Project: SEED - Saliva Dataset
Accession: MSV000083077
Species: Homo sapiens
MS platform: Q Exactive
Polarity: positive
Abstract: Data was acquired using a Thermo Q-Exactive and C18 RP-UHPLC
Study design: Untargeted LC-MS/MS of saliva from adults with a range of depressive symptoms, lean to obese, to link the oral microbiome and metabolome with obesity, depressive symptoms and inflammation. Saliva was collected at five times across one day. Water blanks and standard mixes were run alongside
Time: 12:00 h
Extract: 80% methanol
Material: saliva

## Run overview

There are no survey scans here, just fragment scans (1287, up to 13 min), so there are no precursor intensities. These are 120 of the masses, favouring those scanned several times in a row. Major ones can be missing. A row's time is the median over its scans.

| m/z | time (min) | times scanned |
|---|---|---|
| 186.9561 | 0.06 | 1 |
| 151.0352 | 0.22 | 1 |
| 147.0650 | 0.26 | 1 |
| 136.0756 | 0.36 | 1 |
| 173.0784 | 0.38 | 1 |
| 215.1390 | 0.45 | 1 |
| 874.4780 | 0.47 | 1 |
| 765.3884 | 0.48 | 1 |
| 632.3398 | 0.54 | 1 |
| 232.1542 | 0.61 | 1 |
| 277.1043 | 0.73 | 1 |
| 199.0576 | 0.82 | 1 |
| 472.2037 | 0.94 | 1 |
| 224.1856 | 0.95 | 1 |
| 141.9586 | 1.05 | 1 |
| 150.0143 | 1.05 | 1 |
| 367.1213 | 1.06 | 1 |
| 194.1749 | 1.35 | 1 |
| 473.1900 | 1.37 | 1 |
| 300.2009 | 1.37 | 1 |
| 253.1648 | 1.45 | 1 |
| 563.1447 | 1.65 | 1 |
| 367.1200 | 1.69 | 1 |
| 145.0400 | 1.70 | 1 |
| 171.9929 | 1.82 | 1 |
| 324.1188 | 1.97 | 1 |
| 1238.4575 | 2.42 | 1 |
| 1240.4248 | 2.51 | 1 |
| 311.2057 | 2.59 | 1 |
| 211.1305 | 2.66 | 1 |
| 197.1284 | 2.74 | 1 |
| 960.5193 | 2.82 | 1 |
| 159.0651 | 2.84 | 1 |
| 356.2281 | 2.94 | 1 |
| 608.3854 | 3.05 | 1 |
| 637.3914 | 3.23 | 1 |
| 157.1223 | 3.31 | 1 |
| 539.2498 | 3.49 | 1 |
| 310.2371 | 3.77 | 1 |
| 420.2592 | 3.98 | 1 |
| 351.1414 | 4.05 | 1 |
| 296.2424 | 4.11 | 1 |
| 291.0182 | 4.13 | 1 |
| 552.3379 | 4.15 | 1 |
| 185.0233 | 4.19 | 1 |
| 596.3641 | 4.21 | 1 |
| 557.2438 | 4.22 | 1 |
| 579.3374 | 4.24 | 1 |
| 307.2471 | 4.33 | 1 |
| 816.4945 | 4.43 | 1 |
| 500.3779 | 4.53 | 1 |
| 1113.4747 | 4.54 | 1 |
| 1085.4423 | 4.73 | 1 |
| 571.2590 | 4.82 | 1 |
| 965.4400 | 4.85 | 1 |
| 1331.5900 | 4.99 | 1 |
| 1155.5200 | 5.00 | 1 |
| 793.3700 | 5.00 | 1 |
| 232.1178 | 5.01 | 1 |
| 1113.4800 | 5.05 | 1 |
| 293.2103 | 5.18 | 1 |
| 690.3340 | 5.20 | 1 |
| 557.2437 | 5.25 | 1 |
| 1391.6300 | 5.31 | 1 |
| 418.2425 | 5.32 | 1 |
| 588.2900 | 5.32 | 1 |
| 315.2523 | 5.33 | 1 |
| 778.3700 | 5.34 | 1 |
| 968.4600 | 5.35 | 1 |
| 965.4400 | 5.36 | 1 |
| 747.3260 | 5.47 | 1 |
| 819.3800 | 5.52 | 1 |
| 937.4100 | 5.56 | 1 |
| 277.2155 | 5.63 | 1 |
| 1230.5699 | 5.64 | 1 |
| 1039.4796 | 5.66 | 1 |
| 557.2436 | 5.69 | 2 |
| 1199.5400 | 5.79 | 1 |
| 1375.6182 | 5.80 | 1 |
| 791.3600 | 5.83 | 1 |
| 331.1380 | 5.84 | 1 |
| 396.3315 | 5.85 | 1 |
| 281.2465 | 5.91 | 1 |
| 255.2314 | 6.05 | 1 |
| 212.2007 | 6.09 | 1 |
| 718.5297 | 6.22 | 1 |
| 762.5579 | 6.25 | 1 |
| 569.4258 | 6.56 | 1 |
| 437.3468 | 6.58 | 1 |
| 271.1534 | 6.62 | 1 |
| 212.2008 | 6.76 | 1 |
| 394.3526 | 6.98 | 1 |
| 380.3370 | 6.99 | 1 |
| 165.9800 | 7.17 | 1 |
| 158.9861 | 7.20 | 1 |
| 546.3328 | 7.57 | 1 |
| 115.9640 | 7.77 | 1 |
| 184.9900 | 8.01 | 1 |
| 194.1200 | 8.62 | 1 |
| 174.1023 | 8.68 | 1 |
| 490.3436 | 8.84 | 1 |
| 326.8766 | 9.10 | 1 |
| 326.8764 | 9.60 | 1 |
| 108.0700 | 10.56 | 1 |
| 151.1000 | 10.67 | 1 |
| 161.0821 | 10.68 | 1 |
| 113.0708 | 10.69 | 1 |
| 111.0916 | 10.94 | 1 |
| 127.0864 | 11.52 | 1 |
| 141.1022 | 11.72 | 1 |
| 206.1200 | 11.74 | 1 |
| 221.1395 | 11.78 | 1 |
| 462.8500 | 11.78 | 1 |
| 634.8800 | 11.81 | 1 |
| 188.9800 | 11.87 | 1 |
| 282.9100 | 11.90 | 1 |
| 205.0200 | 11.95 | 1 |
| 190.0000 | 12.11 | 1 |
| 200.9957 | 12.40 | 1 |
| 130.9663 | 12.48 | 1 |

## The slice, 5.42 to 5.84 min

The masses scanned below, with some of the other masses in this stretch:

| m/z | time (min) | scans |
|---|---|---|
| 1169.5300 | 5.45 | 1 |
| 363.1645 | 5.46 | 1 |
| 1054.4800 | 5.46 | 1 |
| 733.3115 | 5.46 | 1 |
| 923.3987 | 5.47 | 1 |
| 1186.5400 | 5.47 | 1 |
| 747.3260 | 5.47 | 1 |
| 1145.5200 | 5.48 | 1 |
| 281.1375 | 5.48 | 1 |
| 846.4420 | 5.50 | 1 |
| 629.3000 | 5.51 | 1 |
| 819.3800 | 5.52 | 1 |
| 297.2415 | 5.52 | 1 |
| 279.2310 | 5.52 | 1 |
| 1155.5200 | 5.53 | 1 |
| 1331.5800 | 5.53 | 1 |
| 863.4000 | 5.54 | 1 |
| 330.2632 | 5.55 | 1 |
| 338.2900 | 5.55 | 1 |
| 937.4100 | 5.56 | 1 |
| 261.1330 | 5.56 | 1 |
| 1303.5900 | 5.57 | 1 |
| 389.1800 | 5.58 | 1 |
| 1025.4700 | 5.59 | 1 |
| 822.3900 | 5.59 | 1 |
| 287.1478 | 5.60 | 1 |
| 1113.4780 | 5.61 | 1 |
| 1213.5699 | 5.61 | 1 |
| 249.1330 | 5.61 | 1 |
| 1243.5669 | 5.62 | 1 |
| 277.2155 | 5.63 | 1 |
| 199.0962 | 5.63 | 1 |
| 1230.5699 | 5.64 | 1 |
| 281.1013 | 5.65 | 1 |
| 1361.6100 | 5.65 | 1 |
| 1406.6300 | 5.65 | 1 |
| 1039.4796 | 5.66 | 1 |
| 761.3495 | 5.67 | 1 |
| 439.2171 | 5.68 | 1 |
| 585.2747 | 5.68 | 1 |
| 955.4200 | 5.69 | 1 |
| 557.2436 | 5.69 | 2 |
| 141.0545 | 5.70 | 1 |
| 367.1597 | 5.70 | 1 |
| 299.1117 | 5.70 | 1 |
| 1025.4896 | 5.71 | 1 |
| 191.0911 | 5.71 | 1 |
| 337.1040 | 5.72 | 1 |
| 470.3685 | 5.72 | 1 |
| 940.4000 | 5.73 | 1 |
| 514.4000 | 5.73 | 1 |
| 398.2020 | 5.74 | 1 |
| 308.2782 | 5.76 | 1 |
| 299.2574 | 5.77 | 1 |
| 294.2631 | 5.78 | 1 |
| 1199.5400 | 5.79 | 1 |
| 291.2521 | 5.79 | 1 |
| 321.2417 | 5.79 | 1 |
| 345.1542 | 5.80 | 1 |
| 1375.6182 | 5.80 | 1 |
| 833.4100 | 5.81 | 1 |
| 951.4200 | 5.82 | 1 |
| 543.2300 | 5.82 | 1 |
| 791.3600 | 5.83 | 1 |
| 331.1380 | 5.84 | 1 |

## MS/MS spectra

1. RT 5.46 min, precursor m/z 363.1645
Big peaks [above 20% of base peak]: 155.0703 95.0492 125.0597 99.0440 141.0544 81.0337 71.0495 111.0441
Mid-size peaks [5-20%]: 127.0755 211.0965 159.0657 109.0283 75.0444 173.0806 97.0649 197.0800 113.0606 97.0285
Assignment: Ion formula C16H27O9+; adduct and structure open.

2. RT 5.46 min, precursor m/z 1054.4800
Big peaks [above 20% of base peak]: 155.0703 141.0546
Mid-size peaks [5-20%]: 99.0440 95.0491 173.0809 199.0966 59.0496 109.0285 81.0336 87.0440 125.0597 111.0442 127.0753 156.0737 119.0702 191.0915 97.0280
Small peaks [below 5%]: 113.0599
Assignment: By mass alone: 155.0703 C8H11O3+, 109.0285 C6H5O2+, 87.0440 C4H7O2+, 81.0336 C5H5O+, 59.0496 C3H7O+. Formula: undetermined. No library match.

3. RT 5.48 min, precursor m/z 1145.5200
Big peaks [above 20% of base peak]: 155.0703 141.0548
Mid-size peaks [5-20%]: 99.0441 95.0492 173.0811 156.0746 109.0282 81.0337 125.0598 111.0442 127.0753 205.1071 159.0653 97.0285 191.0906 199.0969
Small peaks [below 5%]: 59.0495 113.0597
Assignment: By mass alone: 141.0548 C7H9O3+, 125.0598 C7H9O2+, 99.0441 C5H7O2+, 95.0492 C6H7O+, 81.0337 C5H5O+. Formula: undetermined. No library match.

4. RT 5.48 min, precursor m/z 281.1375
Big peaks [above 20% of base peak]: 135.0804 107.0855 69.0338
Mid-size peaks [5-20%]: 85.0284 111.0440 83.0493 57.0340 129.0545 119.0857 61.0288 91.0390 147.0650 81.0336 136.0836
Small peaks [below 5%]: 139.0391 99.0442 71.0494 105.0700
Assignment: Ion formula C15H21O5+; adduct and structure open.
Possible structures for C15H22O6 [M+H-H2O]+ (probability): 0.27 Cc1ccc(C2OC(CO)C(O)C(C(O)CO)O2)cc1C | 0.09 Cc1ccc(C2OCC(O)C(C(O)C(O)CO)O2)cc1C | 0.07 Cc1ccc(C2OCC(O)C(C(O)C(O)CO)O2)c(C)c1 | 0.57 something else

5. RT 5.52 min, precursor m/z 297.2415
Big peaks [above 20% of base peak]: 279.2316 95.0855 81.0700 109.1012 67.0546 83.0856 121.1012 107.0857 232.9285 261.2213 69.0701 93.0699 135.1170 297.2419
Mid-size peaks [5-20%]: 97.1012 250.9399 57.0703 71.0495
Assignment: Ion formula C18H33O3+; adduct and structure open.

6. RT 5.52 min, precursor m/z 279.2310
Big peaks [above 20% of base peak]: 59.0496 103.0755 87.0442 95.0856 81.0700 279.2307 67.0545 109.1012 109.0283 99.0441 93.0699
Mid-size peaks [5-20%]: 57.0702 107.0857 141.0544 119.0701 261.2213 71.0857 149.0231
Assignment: Ion formula C18H31O2+; adduct and structure open.

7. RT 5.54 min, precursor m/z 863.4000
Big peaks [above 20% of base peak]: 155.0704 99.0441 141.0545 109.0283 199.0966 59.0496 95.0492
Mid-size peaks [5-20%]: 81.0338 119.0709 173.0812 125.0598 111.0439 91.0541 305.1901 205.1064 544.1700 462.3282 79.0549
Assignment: By mass alone: 155.0704 C8H11O3+, 119.0709 C5H11O3+, 99.0441 C5H7O2+, 81.0338 C5H5O+, 59.0496 C3H7O+. Formula: undetermined. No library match.

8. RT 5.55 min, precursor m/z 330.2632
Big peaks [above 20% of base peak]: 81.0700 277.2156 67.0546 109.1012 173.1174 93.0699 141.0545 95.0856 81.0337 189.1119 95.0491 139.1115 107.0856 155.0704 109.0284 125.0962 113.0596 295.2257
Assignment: Likely formula C18H32O4 ([M+NH4]+, ion C18H36NO4+).

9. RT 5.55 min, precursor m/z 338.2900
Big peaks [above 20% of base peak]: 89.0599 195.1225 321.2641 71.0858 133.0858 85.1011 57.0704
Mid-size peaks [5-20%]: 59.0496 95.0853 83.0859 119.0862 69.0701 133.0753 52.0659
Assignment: Likely formula C17H36O5 ([M+NH4]+, ion C17H40NO5+). Class: Organooxygen compounds.
Possible structures for C17H36O5 [M+NH4]+ (probability): 0.29 2-[2-[2-(2-nonoxyethoxy)ethoxy]ethoxy]ethanol, CCCCCCCCCOCCOCCOCCOCCO | 0.18 2-[2-[2-[2-(7-methyloctoxy)ethoxy]ethoxy]ethoxy]ethanol, CC(C)CCCCCCOCCOCCOCCOCCO | 0.09 2-[2-[2-[2-(6-methyloctoxy)ethoxy]ethoxy]ethoxy]ethanol, CCC(C)CCCCCOCCOCCOCCOCCO | 0.44 something else

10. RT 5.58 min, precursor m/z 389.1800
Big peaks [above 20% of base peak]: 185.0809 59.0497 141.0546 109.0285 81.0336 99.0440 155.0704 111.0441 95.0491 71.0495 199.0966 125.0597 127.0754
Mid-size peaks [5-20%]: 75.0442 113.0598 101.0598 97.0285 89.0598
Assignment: Tentative composition C18H29O9+. The call may need more than this one scan.
Possible structures (probability): 0.15 1,4,7,14,17-pentaoxacyclotricosane-8,13,18,23-tetrone, O=C1CCCCC(=O)OCCOC(=O)CCCCC(=O)OCCOCCO1 as [M+H]+ | 0.03 O=C(O)CCCCC(=O)OCCOCCOCCOC(=O)CCCCC(=O)O as [M+H-H2O]+ | 0.82 something else

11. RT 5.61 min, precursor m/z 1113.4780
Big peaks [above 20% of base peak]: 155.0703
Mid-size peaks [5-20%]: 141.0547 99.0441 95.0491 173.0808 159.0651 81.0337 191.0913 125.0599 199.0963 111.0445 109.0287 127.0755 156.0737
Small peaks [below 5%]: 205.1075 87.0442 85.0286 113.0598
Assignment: Ion formula C46H81O30+; adduct and structure open. This ion alone may not settle the call.

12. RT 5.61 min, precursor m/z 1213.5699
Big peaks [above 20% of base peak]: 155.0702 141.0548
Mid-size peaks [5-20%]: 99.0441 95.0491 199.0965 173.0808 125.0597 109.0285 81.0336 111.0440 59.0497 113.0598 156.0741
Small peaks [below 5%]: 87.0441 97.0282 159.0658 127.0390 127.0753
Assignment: By mass alone: 141.0548 C7H9O3+, 125.0597 C7H9O2+, 109.0285 C6H5O2+, 99.0441 C5H7O2+, 81.0336 C5H5O+. Formula: undetermined. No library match.

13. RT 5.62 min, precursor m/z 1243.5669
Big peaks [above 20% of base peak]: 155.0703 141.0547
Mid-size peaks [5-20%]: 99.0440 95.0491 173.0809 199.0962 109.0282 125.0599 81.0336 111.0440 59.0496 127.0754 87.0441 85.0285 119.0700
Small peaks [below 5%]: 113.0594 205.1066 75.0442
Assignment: By mass alone: 155.0703 C8H11O3+, 141.0547 C7H9O3+, 125.0599 C7H9O2+, 81.0336 C5H5O+, 59.0496 C3H7O+. Formula: undetermined. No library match.

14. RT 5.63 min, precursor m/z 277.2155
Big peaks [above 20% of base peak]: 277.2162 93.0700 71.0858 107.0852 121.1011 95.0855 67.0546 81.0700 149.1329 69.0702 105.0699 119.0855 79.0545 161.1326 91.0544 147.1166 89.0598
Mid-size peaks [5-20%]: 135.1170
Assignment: Elutes with scan 8, and together they fit one molecule, C18H32O4, as [M+NH4]+ there and [M+H-2H2O]+ here. The ion is then C18H29O2+.

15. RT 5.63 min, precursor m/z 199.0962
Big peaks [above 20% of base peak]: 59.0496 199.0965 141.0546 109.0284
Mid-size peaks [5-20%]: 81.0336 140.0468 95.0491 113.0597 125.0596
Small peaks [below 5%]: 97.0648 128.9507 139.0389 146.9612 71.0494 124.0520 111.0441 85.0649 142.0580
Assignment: Ion formula C10H15O4+; adduct and structure open.

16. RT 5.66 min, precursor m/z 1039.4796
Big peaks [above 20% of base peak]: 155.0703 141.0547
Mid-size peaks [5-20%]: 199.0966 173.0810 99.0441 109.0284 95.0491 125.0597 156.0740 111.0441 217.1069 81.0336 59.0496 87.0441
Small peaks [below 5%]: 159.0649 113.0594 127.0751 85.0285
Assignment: By mass alone: 155.0703 C8H11O3+, 141.0547 C7H9O3+, 111.0441 C6H7O2+, 81.0336 C5H5O+, 59.0496 C3H7O+. Formula: undetermined. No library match.

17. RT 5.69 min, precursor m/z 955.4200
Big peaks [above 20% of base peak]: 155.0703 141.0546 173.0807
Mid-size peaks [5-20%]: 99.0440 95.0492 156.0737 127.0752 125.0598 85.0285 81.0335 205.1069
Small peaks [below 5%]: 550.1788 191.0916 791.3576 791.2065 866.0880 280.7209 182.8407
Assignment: By mass alone: 125.0598 C7H9O2+, 85.0285 C4H5O2+, 81.0335 C5H5O+. Formula: undetermined. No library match.

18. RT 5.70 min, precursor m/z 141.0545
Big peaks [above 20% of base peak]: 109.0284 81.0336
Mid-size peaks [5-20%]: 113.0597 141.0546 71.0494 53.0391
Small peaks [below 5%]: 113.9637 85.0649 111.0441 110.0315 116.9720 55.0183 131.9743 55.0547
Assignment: Ion formula C7H9O3+; adduct and structure open.

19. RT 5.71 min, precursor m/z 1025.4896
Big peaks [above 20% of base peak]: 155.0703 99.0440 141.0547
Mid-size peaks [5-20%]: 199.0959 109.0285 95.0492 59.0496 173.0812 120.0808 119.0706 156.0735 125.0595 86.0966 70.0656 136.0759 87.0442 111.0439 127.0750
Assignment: By mass alone: 155.0703 C8H11O3+, 141.0547 C7H9O3+, 109.0285 C6H5O2+, 95.0492 C6H7O+, 59.0496 C3H7O+. Formula: undetermined. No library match.

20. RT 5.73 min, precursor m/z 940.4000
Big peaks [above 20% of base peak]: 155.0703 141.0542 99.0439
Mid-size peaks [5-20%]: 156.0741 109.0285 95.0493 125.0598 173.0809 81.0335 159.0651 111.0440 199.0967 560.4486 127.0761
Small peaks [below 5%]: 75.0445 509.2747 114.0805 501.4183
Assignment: By mass alone: 127.0761 C7H11O2+, 125.0598 C7H9O2+, 109.0285 C6H5O2+, 95.0493 C6H7O+. Formula: undetermined. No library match.

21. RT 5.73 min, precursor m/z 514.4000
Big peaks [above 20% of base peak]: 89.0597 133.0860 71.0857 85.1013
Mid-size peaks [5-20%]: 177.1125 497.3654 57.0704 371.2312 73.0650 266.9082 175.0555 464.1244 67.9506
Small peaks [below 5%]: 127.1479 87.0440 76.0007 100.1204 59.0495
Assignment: By mass alone: 133.0860 C6H13O3+, 89.0597 C4H9O2+, 85.1013 C6H13+, 71.0857 C5H11+, 57.0704 C4H9+. Formula: undetermined. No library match.

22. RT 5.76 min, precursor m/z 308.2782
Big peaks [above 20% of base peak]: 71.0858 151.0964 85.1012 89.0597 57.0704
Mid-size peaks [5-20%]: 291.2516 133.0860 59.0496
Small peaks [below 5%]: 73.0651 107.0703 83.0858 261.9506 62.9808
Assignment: Likely formula C16H34O4 ([M+NH4]+, ion C16H38NO4+). Class: Organooxygen compounds.
Possible structures for C16H34O4 [M+NH4]+ (probability): 0.49 2-[2-(2-decoxyethoxy)ethoxy]ethanol, CCCCCCCCCCOCCOCCOCCO | 0.14 2-[2-[2-(8-methylnonoxy)ethoxy]ethoxy]ethanol, CC(C)CCCCCCCOCCOCCOCCO | 0.06 2-[2-[2-(3-methylnonoxy)ethoxy]ethoxy]ethanol, CCCCCCC(C)CCOCCOCCOCCO | 0.04 2-[2-[2-(7-methylnonoxy)ethoxy]ethoxy]ethanol, CCC(C)CCCCCCOCCOCCOCCO | 0.27 something else

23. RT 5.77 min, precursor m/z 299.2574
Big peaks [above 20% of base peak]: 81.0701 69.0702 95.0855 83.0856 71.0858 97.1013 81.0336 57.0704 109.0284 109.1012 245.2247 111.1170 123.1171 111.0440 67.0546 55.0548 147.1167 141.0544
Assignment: Ion formula C18H35O3+; adduct and structure open.

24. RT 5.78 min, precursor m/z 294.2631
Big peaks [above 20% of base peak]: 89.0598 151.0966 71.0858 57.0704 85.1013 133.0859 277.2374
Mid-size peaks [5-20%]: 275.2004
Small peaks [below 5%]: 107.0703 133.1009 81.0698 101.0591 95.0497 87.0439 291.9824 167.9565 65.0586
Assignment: Likely formula C15H32O4 ([M+NH4]+, ion C15H36NO4+).
Possible structures for C15H32O4 [M+NH4]+ (probability): 0.49 2-[2-(2-nonoxyethoxy)ethoxy]ethanol, CCCCCCCCCOCCOCCOCCO | 0.04 2-[2-[2-(7-methyloctoxy)ethoxy]ethoxy]ethanol, CC(C)CCCCCCOCCOCCOCCO | 0.04 2-[2-[2-(6-methyloctoxy)ethoxy]ethoxy]ethanol, CCC(C)CCCCCOCCOCCOCCO | 0.43 something else

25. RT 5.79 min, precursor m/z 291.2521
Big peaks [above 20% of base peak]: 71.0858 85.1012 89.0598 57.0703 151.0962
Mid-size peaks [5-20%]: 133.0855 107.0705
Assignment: Appears at about the same time as scan 22, and together they fit one molecule, C16H34O4, as [M+NH4]+ there and [M+H]+ here. Likely 2-[2-(2-decoxyethoxy)ethoxy]ethanol, CCCCCCCCCCOCCOCCOCCO or a close isomer (C16H34O4, [M+H]+).

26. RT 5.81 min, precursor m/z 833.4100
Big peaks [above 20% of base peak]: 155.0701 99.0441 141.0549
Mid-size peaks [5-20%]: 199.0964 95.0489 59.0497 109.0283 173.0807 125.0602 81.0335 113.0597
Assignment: By mass alone: 141.0549 C7H9O3+, 125.0602 C7H9O2+, 113.0597 C6H9O2+, 59.0497 C3H7O+. Formula: undetermined. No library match.

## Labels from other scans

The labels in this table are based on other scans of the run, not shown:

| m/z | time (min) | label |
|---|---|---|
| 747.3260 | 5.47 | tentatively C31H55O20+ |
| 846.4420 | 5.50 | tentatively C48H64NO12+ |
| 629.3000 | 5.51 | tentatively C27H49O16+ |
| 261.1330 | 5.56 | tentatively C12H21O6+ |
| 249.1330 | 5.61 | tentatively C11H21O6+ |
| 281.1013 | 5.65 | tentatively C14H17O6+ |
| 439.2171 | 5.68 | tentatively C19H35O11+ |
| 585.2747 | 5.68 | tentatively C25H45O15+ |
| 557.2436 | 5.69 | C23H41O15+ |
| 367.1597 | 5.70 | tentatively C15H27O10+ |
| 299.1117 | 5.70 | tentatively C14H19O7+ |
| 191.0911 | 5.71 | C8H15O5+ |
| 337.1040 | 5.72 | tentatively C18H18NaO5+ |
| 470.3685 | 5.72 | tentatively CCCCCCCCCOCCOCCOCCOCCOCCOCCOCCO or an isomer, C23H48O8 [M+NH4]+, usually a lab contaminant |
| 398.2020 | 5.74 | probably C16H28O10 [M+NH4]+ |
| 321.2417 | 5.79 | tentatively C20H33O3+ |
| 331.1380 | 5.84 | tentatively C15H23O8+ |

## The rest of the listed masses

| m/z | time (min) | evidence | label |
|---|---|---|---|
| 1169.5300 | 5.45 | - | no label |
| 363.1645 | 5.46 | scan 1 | C16H27O9+ |
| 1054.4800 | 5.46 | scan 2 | no label |
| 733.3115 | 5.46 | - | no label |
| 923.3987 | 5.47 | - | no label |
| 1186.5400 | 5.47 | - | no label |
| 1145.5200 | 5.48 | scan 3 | no label |
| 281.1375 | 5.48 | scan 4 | C15H21O5+ |
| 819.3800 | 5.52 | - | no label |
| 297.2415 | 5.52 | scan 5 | C18H33O3+ |
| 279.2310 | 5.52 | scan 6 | C18H31O2+ |
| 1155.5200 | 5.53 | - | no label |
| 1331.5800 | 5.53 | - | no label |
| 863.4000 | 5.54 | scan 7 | no label |
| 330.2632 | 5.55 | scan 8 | probably C18H32O4 [M+NH4]+ |
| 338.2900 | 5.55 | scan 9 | probably C17H36O5 [M+NH4]+ |
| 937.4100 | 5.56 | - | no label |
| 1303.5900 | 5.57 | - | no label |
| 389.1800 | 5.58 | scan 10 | tentatively C18H29O9+ |
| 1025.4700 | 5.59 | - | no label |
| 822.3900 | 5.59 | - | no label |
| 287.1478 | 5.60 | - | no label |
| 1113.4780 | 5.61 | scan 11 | probably C46H81O30+ |
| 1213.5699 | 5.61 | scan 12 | no label |
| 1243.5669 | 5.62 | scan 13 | no label |
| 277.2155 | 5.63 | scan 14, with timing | probably [M+H-2H2O]+ of the molecule that gives 330.2632 (C18H32O4) |
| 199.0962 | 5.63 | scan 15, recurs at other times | C10H15O4+ (perhaps background, or a peak's tail) |
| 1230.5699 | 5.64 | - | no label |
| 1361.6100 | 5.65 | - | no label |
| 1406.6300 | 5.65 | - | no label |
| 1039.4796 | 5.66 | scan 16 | no label |
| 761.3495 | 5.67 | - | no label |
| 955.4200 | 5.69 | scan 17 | no label |
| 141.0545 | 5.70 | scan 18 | C7H9O3+ |
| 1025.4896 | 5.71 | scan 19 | no label |
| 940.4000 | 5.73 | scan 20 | no label |
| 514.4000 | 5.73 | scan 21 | no label |
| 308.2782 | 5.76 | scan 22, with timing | probably [M+NH4]+ of the molecule that gives 291.2521 (likely 2-[2-(2-decoxyethoxy)ethoxy]ethanol or an isomer), usually a lab contaminant |
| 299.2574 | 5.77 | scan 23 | C18H35O3+ |
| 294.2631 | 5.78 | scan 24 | probably C15H32O4 [M+NH4]+ |
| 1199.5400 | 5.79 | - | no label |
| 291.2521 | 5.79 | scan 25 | likely 2-[2-(2-decoxyethoxy)ethoxy]ethanol or an isomer, C16H34O4 [M+H]+, usually a lab contaminant |
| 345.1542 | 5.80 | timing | probably [M+H-2H2O]+ of the molecule that gives 398.2020 (C16H28O10) |
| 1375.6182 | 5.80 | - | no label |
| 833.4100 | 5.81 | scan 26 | no label |
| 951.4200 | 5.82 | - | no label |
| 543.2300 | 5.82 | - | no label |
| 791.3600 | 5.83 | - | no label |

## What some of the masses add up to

- At 5.55 min, 2 masses probably come from one molecule, C18H32O4: 330.2632 [M+NH4]+ and 277.2155 [M+H-2H2O]+.
- At 5.74 min, 2 masses probably come from one molecule, C16H28O10: 398.2020 [M+NH4]+ and 345.1542 [M+H-2H2O]+.
- At 5.79 min, 2 masses probably come from one molecule, likely 2-[2-(2-decoxyethoxy)ethoxy]ethanol or an isomer (C16H34O4), usually a lab contaminant: 291.2521 [M+H]+ and 308.2782 [M+NH4]+.